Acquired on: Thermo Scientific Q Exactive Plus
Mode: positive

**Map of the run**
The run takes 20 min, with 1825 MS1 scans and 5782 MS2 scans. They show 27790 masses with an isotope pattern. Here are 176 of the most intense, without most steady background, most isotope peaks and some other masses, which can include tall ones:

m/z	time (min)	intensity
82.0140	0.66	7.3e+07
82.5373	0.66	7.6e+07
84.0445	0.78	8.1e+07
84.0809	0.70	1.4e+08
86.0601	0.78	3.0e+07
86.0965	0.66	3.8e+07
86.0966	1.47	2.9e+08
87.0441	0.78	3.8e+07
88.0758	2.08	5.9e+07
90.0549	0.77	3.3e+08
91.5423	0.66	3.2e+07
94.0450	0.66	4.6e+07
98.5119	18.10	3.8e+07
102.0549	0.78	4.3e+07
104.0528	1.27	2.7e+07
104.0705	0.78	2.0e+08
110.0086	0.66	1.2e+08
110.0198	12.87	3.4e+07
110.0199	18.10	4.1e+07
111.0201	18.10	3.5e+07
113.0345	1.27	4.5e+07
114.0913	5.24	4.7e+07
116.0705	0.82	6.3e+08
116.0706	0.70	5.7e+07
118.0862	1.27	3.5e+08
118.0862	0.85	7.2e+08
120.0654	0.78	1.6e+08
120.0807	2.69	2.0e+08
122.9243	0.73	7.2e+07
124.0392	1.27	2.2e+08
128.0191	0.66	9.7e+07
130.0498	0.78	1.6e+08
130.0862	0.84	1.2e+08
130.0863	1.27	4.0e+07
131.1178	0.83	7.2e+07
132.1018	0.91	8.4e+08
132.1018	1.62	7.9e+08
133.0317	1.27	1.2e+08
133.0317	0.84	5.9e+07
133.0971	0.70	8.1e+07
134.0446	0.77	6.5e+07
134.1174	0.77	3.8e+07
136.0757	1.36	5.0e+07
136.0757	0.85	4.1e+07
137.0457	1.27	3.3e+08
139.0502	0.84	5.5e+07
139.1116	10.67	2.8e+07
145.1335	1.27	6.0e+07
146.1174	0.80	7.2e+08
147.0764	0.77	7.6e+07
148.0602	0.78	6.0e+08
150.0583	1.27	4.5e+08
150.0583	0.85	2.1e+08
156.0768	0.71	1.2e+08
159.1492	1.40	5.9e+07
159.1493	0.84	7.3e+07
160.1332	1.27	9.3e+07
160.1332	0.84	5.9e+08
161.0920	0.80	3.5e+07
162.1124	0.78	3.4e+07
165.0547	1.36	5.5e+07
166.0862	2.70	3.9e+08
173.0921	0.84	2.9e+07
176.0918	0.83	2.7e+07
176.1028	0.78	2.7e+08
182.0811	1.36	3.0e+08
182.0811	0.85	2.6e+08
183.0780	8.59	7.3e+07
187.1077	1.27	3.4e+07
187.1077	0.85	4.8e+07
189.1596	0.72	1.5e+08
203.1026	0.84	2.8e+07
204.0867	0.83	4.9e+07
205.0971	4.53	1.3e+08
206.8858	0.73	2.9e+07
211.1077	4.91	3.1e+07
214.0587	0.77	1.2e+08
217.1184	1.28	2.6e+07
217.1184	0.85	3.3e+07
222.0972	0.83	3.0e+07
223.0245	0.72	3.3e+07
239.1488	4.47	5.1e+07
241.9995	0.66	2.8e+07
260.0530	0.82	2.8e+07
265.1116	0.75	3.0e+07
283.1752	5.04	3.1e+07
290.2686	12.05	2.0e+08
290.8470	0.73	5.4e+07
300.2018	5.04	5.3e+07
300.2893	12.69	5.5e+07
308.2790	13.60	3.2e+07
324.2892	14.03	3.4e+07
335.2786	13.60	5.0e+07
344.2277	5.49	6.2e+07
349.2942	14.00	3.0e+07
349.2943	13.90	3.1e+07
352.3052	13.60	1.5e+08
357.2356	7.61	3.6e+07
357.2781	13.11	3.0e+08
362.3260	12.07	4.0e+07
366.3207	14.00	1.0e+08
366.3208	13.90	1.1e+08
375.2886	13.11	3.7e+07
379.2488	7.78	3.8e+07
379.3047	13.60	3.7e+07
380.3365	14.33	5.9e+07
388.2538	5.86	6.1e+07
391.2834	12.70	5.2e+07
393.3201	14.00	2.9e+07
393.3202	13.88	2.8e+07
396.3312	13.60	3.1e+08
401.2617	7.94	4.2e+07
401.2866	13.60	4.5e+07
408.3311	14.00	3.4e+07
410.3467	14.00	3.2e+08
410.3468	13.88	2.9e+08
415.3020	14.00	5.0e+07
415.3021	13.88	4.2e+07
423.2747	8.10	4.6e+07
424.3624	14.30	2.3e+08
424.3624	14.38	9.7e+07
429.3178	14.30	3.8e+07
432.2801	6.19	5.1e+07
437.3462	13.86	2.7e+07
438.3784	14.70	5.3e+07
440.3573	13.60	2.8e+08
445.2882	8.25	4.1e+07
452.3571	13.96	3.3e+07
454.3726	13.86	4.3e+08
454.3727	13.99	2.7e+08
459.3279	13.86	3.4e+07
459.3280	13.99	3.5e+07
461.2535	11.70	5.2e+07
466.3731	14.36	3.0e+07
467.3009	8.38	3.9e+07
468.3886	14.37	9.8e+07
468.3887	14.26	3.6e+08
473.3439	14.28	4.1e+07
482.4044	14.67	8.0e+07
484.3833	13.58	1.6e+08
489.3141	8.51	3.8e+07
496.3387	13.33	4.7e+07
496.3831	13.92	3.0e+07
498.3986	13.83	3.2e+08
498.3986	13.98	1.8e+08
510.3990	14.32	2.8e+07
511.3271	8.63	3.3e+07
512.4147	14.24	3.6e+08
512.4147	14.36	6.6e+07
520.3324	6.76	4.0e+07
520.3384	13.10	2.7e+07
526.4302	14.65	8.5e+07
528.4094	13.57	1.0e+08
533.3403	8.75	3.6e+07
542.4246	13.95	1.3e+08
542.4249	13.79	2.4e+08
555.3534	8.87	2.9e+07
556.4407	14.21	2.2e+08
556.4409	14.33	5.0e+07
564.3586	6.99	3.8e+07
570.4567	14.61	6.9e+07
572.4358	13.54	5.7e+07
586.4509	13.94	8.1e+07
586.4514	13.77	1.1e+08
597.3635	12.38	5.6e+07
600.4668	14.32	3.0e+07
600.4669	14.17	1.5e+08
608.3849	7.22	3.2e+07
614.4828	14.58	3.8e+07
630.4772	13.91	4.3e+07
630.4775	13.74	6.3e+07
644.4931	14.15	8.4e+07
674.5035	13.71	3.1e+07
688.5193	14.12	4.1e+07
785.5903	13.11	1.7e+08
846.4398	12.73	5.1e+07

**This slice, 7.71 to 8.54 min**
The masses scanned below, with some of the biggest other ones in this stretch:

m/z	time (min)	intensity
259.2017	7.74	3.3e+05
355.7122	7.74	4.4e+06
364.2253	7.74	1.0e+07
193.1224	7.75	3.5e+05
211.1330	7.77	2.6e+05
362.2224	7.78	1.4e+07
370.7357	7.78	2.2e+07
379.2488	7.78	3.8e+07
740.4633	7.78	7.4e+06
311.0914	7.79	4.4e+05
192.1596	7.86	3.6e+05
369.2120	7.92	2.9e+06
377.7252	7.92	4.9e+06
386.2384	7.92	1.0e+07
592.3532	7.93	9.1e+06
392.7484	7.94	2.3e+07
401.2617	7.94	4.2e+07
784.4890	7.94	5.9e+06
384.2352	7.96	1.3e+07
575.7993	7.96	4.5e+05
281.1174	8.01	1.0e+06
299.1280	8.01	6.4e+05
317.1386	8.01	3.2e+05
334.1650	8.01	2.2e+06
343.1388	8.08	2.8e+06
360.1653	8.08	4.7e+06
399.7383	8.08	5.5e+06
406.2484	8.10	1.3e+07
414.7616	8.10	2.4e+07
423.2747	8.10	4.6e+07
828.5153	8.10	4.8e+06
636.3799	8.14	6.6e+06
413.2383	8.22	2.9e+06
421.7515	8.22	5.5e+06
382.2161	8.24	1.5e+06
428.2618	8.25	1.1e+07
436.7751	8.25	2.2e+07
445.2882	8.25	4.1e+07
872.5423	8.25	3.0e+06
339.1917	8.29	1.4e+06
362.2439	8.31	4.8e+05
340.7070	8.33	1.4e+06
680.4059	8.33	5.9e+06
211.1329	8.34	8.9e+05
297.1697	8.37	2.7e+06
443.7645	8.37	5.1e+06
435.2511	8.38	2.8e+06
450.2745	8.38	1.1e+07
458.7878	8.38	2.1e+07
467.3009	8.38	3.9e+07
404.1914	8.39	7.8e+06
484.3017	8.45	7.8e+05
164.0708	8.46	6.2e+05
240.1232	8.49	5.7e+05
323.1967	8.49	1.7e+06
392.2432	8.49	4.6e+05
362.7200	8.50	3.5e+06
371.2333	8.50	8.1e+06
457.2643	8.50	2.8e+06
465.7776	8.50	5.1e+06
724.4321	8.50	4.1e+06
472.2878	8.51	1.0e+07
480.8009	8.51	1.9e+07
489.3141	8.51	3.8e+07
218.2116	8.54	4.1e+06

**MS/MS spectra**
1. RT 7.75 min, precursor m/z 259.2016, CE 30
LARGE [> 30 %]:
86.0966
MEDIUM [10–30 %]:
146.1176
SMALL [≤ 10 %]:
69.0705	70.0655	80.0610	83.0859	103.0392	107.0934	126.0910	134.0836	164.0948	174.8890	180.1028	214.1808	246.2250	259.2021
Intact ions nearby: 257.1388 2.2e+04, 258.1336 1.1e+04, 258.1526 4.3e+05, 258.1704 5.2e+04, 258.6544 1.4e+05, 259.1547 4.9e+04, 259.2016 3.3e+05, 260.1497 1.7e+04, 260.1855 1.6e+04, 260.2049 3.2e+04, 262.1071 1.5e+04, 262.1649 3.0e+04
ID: Likely formula C13H26N2O3 ([M+H]+, ion C13H27N2O3+). Estimated probability 0.98. Likely class: Carboxylic acids and derivatives.

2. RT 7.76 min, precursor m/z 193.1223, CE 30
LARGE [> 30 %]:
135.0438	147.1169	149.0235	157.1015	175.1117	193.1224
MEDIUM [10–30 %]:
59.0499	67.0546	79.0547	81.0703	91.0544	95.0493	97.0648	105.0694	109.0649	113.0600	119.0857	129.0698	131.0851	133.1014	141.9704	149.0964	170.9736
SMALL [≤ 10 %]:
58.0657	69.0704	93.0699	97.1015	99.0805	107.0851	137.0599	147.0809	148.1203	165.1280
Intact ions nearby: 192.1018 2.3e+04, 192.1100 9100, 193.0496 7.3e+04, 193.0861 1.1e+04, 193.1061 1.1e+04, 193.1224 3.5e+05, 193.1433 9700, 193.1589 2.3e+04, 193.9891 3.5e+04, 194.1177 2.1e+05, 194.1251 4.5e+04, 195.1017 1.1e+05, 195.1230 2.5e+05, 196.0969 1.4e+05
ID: Peaks explained: 175.1117 C12H15O+, 157.1015 C12H13+, 147.1169 C11H15+, 135.0438 C8H7O2+. Composition C12H17O2+; not identified further. Estimated probability 1.00.

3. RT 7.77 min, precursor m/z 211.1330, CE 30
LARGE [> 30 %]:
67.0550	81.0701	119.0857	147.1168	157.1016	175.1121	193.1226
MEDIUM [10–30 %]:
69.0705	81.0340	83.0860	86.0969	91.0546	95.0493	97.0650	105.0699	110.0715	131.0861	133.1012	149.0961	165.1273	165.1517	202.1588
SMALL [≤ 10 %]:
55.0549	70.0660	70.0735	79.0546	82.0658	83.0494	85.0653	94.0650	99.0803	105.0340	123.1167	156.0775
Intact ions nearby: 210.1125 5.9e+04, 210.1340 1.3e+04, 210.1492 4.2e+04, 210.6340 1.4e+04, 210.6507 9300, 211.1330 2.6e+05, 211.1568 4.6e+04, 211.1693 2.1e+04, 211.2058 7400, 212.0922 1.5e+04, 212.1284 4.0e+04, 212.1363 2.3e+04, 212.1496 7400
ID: Fragments: 193.1226 C12H17O2+, 175.1121 C12H15O+, 157.1016 C12H13+, 147.1168 C11H15+, 119.0857 C9H11+, 81.0701 C6H9+. Precursor ion composition C12H19O3+; no structure assigned.

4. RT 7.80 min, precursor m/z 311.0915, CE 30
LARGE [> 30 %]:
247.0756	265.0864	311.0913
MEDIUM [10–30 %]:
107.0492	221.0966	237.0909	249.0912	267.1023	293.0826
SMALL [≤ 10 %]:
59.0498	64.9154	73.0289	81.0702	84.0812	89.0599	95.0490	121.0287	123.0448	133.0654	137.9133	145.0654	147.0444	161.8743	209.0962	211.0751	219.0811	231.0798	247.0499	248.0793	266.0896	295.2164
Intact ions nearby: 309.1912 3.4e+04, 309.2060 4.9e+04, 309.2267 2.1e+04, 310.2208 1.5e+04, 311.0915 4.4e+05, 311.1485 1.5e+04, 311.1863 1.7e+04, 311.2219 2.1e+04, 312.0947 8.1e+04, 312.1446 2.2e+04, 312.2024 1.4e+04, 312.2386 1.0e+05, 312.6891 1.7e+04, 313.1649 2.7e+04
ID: Composition C18H15O5+; not identified further. Estimated probability 0.99.

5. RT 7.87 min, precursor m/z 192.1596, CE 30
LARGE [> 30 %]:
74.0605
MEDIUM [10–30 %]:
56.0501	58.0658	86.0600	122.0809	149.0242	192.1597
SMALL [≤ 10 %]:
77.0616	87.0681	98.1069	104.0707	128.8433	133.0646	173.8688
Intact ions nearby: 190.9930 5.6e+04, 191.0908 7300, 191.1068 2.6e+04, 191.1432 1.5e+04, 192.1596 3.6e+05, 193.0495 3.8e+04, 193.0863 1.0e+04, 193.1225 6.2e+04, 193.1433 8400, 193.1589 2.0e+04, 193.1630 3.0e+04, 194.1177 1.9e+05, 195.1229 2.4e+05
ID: Best ion formula, uncertain: C9H22NO3+. Estimated probability 0.83.

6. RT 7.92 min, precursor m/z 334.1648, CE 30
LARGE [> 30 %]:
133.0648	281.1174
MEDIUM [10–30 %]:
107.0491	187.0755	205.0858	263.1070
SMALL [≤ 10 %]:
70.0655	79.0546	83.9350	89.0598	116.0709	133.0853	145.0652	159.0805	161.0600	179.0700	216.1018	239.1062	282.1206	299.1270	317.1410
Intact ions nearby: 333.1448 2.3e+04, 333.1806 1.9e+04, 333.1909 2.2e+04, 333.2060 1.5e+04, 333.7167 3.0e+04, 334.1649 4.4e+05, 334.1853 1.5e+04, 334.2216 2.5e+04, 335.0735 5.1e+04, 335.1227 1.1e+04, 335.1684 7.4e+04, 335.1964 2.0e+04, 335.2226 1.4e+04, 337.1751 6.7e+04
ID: Likely formula C18H20O5 ([M+NH4]+, ion C18H24NO5+). Estimated probability 0.98.

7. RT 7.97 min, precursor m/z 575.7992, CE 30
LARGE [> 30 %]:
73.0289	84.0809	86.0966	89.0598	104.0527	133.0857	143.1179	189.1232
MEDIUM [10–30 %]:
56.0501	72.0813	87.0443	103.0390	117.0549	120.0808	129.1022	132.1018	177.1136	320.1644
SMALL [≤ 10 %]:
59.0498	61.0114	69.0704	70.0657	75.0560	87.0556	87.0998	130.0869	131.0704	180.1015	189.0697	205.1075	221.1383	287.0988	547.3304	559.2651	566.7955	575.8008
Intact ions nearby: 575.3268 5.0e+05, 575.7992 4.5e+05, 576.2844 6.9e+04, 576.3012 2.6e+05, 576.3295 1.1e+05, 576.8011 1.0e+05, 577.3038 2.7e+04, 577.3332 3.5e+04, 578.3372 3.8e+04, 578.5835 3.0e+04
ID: Fragments with one fitting formula: 143.1179 C7H15N2O+, 89.0598 C4H9O2+, 86.0966 C5H12N+, 84.0809 C5H10N+, 73.0289 C3H5O2+. Possible markers: 89.0598 (polyethylene glycol unit), 86.0966 (leucine or isoleucine immonium), 84.0809 (lysine or pipecolate immonium). Formula: undetermined. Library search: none. The spectrum may be mixed.

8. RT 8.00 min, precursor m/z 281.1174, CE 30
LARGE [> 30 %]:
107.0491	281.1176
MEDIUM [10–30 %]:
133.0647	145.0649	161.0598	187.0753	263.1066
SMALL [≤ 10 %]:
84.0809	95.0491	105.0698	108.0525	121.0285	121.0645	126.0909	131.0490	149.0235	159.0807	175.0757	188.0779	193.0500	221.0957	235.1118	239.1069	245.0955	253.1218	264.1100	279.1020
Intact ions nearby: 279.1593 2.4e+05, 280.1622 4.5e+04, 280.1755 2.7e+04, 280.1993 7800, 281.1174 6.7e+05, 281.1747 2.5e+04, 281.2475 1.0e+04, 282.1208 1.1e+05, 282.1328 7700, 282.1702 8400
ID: Appears at about the same time as scan 6, and the two masses fit one molecule, C18H20O5, as [M+NH4]+ there and [M+H-2H2O]+ here. That would make the ion C18H17O3+.

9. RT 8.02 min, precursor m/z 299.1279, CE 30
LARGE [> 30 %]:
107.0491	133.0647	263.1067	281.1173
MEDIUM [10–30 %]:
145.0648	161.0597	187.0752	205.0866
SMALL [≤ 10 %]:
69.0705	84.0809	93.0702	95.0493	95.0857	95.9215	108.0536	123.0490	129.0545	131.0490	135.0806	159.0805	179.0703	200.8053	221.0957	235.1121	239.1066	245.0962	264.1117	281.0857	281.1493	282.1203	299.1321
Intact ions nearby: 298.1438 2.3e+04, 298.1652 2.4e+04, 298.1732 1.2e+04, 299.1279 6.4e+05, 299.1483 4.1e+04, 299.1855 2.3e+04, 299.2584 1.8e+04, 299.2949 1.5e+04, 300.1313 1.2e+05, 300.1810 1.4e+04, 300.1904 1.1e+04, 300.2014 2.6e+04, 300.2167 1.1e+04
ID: Appears at about the same time as scan 6, and together they fit one molecule, C18H20O5, as [M+NH4]+ there and [M+H-H2O]+ here. Without that clue: Level 2: Enterolactone | C18H18O4 | [M+H]+ | O=C1OCC(Cc2cccc(O)c2)C1Cc1cccc(O)c1 No standard was run, so an isomer is possible. Belongs to Lignans, neolignans and related compounds > Furanoid lignans.

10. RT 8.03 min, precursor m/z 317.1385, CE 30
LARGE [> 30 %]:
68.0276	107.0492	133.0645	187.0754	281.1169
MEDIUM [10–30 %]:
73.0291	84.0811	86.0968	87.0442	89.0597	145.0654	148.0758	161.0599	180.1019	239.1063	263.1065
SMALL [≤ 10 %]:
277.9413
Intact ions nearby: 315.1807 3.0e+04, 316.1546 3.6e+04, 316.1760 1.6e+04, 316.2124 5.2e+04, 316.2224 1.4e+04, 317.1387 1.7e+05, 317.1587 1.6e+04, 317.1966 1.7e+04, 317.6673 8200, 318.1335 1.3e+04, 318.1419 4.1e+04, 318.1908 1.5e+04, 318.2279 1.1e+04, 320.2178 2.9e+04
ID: Comes out with scan 6, and the two masses fit one molecule, C18H20O5, as [M+NH4]+ there and [M+H]+ here. From this scan alone: Mass differences fit 2 H2O to 281.1169, 3 H2O to 263.1065. Fragments with one fitting formula: 107.0492 C7H7O+, 89.0597 C4H9O2+, 87.0442 C4H7O2+, 84.0811 C5H10N+, 73.0291 C3H5O2+. Possible markers: 89.0597 (polyethylene glycol unit). Formula: undetermined. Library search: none.

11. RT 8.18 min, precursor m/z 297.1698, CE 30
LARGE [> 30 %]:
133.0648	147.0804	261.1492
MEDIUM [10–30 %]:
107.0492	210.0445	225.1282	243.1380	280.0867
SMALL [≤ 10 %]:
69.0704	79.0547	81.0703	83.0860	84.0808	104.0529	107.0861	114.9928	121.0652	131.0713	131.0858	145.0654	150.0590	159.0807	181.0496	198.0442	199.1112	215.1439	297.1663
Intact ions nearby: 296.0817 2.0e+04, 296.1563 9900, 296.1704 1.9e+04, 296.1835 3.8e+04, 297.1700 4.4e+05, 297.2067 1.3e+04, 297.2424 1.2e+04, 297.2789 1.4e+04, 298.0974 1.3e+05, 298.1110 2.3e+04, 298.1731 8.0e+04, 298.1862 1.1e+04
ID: Mass differences fit 2 H2O to 261.1492, 3 H2O to 243.1380. Best ion formula, uncertain: C16H25O5+. This ion alone may not settle the call. Estimated probability 0.79.

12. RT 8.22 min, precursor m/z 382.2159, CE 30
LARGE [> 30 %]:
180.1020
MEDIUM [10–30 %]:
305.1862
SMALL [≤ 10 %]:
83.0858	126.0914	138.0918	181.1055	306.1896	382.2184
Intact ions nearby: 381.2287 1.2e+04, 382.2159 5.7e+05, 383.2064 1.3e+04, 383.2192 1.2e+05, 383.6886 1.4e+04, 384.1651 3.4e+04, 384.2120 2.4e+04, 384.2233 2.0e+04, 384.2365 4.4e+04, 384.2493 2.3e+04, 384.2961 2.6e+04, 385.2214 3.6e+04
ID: Fragments: 305.1862 C17H25N2O3+, 180.1020 C10H14NO2+, 126.0914 C7H12NO+. Ion C19H32N3O3S+; neutral C19H31N3O3S, RDBE 6; structure open.

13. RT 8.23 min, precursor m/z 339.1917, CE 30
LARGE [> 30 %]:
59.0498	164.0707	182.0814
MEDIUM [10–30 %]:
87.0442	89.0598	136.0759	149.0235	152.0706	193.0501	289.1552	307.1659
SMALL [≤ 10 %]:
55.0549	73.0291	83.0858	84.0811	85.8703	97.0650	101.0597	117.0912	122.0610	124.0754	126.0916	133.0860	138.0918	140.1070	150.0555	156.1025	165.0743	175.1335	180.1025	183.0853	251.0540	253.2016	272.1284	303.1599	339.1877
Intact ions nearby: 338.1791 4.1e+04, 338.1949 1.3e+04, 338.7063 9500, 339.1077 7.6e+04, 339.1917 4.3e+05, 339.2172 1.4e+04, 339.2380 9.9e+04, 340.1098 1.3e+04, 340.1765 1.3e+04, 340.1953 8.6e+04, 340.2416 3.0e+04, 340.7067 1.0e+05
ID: Mass differences fit CH4O to 307.1659. Fragments with one fitting formula: 152.0706 C8H10NO2+, 136.0759 C8H10NO+, 89.0598 C4H9O2+, 87.0442 C4H7O2+, 59.0498 C3H7O+. Possible markers: 136.0759 (tyrosine immonium). Ranked ion formulas (unconfirmed): C17H27N2O5+ 0.74. If right, neutral C17H26N2O5, [M+H]+. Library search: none.

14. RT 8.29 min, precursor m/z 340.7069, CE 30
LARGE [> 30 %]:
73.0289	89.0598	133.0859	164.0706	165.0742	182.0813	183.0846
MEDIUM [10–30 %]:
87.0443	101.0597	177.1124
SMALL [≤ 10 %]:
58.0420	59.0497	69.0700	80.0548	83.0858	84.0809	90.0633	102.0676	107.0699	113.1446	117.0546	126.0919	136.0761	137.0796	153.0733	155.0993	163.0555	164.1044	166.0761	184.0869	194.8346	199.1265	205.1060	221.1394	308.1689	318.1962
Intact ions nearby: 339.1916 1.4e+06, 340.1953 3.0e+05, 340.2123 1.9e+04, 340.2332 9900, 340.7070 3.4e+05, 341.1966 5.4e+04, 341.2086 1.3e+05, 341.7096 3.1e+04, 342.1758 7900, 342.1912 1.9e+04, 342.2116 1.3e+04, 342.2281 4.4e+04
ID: Fragments with one fitting formula: 136.0761 C8H10NO+, 101.0597 C5H9O2+, 89.0598 C4H9O2+, 87.0443 C4H7O2+, 73.0289 C3H5O2+. Possible markers: 89.0598 (polyethylene glycol unit). Formula: undetermined. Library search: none. The spectrum may be mixed.

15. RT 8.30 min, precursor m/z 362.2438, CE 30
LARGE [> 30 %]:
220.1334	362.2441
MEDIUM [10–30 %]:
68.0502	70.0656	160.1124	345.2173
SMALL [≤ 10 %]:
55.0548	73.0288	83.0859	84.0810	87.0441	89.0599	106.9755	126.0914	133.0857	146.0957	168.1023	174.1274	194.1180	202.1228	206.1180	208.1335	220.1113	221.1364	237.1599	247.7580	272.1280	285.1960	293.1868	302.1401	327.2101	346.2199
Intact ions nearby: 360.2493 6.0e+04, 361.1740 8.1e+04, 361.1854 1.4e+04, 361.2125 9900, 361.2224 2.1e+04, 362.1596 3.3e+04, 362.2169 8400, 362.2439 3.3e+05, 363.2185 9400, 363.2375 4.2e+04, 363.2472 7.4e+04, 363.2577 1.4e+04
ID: C20H32N3O3+ fits the precursor's mass; [M+H]+ of C20H31N3O3. Structure not assigned.

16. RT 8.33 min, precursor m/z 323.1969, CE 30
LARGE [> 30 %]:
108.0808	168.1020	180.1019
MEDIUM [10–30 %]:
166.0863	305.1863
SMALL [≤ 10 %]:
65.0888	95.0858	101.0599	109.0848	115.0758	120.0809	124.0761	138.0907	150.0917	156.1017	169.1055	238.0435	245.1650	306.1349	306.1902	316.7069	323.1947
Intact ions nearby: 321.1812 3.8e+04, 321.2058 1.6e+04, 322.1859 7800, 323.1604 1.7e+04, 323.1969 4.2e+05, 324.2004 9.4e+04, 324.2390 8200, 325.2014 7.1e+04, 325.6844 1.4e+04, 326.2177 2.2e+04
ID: Best ion formula, uncertain: C17H27N2O4+. Estimated probability 0.64.

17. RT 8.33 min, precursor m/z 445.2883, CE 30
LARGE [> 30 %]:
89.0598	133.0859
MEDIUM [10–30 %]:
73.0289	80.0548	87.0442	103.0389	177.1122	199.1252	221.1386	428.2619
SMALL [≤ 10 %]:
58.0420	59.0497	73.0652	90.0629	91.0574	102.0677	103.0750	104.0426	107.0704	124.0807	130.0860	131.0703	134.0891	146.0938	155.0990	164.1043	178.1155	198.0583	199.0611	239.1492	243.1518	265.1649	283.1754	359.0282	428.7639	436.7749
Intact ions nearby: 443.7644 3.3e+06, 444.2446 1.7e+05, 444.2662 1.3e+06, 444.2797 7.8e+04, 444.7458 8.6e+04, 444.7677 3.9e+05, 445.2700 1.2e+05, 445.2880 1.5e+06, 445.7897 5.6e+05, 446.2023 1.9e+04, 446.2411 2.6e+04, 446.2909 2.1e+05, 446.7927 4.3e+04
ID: Likely multiply charged ion. This ion alone may not settle the call. Estimated probability 0.90.

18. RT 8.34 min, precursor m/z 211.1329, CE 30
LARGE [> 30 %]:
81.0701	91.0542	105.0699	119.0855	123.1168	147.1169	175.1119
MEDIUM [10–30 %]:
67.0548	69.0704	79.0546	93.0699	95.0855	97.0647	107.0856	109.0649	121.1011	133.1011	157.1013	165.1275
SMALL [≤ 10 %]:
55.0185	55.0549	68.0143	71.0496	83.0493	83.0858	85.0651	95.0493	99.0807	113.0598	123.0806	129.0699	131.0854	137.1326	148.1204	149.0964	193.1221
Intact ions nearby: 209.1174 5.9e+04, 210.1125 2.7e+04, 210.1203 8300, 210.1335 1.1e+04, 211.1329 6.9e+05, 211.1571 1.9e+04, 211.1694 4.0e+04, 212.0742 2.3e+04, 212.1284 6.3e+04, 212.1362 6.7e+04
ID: Assigned product ions: 147.1169 C11H15+, 81.0701 C6H9+. Composition C12H19O3+; not identified further. May be an in-source fragment. Estimated probability 1.00.

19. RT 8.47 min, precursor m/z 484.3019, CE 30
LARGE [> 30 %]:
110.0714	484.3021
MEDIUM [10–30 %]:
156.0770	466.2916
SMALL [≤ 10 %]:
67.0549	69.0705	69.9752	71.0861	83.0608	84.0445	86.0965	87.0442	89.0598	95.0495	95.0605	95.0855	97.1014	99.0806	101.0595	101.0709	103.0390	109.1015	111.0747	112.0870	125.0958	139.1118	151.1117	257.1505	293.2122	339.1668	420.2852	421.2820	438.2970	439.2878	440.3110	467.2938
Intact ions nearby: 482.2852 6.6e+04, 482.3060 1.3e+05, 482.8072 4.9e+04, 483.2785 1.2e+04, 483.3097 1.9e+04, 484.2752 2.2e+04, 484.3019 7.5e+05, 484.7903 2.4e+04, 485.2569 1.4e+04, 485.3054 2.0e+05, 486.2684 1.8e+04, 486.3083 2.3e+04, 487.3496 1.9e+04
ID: Formula only (level 4): C24H41N3O7, [M+H]+.

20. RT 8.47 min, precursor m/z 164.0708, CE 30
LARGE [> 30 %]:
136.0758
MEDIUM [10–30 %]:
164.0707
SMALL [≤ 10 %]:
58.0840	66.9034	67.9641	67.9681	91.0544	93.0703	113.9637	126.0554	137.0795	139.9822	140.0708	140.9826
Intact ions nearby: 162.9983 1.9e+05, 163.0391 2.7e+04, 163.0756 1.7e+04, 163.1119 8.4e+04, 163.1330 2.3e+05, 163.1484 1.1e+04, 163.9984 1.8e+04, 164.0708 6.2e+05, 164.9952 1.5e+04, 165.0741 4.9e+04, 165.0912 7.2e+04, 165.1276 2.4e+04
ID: Mass differences fit CO to 136.0758. Best ion formula, uncertain: C9H10NO2+. This scan alone may not settle the call. Estimated probability 0.71.

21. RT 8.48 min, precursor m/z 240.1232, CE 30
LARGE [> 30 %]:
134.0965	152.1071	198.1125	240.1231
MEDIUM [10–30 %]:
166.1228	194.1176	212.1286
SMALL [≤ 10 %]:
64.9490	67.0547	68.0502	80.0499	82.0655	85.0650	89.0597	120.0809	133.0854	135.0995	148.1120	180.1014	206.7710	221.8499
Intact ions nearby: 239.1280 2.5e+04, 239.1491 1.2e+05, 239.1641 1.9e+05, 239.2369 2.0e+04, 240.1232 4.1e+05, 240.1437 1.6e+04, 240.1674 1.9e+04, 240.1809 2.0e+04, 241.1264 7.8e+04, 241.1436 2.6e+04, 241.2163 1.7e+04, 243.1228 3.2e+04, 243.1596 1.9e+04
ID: Likely formula C12H17NO4 ([M+H]+, ion C12H18NO4+). Estimated probability 0.86.

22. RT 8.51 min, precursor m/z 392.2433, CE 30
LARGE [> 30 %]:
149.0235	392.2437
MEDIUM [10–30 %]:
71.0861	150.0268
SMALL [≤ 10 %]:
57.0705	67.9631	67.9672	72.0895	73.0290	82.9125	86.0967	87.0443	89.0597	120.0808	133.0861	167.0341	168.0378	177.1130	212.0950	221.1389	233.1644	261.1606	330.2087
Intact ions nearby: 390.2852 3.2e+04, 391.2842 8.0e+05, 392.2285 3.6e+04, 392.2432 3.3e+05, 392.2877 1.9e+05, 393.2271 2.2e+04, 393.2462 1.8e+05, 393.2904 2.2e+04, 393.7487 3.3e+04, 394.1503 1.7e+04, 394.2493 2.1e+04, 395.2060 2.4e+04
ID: Best ion formula, uncertain: C22H34NO5+. The call may need more than this one scan. Estimated probability 0.64.

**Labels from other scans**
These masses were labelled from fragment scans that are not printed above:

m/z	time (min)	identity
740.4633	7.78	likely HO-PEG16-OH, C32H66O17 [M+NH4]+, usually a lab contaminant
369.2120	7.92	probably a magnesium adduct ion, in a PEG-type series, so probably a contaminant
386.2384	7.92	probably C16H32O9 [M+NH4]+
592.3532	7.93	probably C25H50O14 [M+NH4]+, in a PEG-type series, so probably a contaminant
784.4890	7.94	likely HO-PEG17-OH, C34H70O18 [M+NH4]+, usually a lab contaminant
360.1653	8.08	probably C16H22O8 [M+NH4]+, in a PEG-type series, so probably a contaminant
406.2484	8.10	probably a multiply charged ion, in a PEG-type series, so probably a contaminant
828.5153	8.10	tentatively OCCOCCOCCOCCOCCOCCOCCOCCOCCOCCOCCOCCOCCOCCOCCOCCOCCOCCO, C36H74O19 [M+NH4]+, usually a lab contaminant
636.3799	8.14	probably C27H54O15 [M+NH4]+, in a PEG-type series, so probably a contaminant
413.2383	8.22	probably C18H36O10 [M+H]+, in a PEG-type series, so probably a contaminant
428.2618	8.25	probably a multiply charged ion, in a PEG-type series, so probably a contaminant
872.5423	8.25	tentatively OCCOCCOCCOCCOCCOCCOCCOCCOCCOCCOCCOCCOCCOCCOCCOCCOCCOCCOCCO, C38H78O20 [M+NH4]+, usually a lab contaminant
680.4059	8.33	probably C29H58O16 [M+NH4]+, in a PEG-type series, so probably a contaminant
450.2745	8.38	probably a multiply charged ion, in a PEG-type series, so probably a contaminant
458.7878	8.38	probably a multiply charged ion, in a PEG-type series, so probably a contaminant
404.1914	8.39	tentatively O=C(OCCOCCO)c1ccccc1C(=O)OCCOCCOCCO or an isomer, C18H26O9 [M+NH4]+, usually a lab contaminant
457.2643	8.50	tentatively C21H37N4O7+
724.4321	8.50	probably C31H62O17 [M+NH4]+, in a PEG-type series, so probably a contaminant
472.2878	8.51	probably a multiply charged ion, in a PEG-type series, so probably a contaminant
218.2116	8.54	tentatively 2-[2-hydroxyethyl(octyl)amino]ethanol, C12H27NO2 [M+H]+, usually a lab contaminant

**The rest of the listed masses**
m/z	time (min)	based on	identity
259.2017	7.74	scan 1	probably C13H26N2O3 [M+H]+
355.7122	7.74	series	likely an ethoxylated polymer, one of a series 44.026 Da apart in neutral mass
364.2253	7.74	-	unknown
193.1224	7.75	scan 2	C12H17O2+
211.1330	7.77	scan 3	C12H19O3+
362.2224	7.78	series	likely an ethoxylated polymer, one of a series 44.026 Da apart in neutral mass
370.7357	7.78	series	likely an ethoxylated polymer, one of a series 44.026 Da apart in neutral mass
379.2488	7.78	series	likely an ethoxylated polymer, one of a series 44.026 Da apart in neutral mass
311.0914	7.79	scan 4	C18H15O5+
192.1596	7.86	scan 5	tentatively C9H22NO3+
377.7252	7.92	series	likely an ethoxylated polymer, one of a series 44.026 Da apart in neutral mass
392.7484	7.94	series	likely an ethoxylated polymer, one of a series 44.026 Da apart in neutral mass
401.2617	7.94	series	likely an ethoxylated polymer, one of a series 44.026 Da apart in neutral mass
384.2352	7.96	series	likely an ethoxylated polymer, one of a series 44.026 Da apart in neutral mass
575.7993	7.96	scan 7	unknown
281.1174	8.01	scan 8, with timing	probably [M+H-H2O]+ of the molecule that gives 299.1280 (putatively Enterolactone)
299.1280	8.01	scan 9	putatively Enterolactone, C18H18O4 [M+H]+
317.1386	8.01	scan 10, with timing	probably [M+H]+ of the molecule that gives 334.1650 (C18H20O5)
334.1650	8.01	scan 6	probably C18H20O5 [M+NH4]+
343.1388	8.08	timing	probably [M+H]+ of the molecule that gives 360.1653 (C16H22O8), in a PEG-type series, so probably a contaminant
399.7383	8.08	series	likely an ethoxylated polymer, one of a series 44.026 Da apart in neutral mass
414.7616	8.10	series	likely an ethoxylated polymer, one of a series 44.026 Da apart in neutral mass
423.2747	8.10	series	likely an ethoxylated polymer, one of a series 44.026 Da apart in neutral mass
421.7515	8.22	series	likely an ethoxylated polymer, one of a series 44.026 Da apart in neutral mass
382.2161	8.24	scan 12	C19H32N3O3S+
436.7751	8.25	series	likely an ethoxylated polymer, one of a series 44.026 Da apart in neutral mass
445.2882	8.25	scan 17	probably a multiply charged ion, in a PEG-type series, so probably a contaminant
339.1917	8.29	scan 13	unknown
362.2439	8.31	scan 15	probably C20H31N3O3 [M+H]+
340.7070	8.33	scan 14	unknown
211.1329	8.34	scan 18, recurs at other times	C12H19O3+ (perhaps background, or a peak's tail)
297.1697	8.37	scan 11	tentatively C16H25O5+
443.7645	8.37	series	likely an ethoxylated polymer, one of a series 44.026 Da apart in neutral mass
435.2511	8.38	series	likely an ethoxylated polymer, one of a series 44.026 Da apart in neutral mass
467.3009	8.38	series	likely an ethoxylated polymer, one of a series 44.026 Da apart in neutral mass
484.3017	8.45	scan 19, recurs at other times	probably C24H41N3O7 [M+H]+ (perhaps background, or a peak's tail)
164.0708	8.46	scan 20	tentatively C9H10NO2+
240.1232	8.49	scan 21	probably C12H17NO4 [M+H]+
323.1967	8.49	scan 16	tentatively C17H27N2O4+
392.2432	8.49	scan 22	tentatively C22H34NO5+
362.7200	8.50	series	likely an ethoxylated polymer, one of a series 44.026 Da apart in neutral mass
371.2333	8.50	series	likely an ethoxylated polymer, one of a series 44.026 Da apart in neutral mass
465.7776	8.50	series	likely an ethoxylated polymer, one of a series 44.026 Da apart in neutral mass
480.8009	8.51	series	likely an ethoxylated polymer, one of a series 44.026 Da apart in neutral mass
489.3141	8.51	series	likely an ethoxylated polymer, one of a series 44.026 Da apart in neutral mass

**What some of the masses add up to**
- At 8.01 min, 2 masses probably come from one molecule, putatively Enterolactone (C18H18O4): 299.1280 [M+H]+ and 281.1174 [M+H-H2O]+.
- At 8.01 min, 2 masses probably come from one molecule, C18H20O5: 334.1650 [M+NH4]+ and 317.1386 [M+H]+.
- At 8.08 min, 2 masses probably come from one molecule, C16H22O8, in a PEG-type series, so probably a contaminant: 360.1653 [M+NH4]+ and 343.1388 [M+H]+.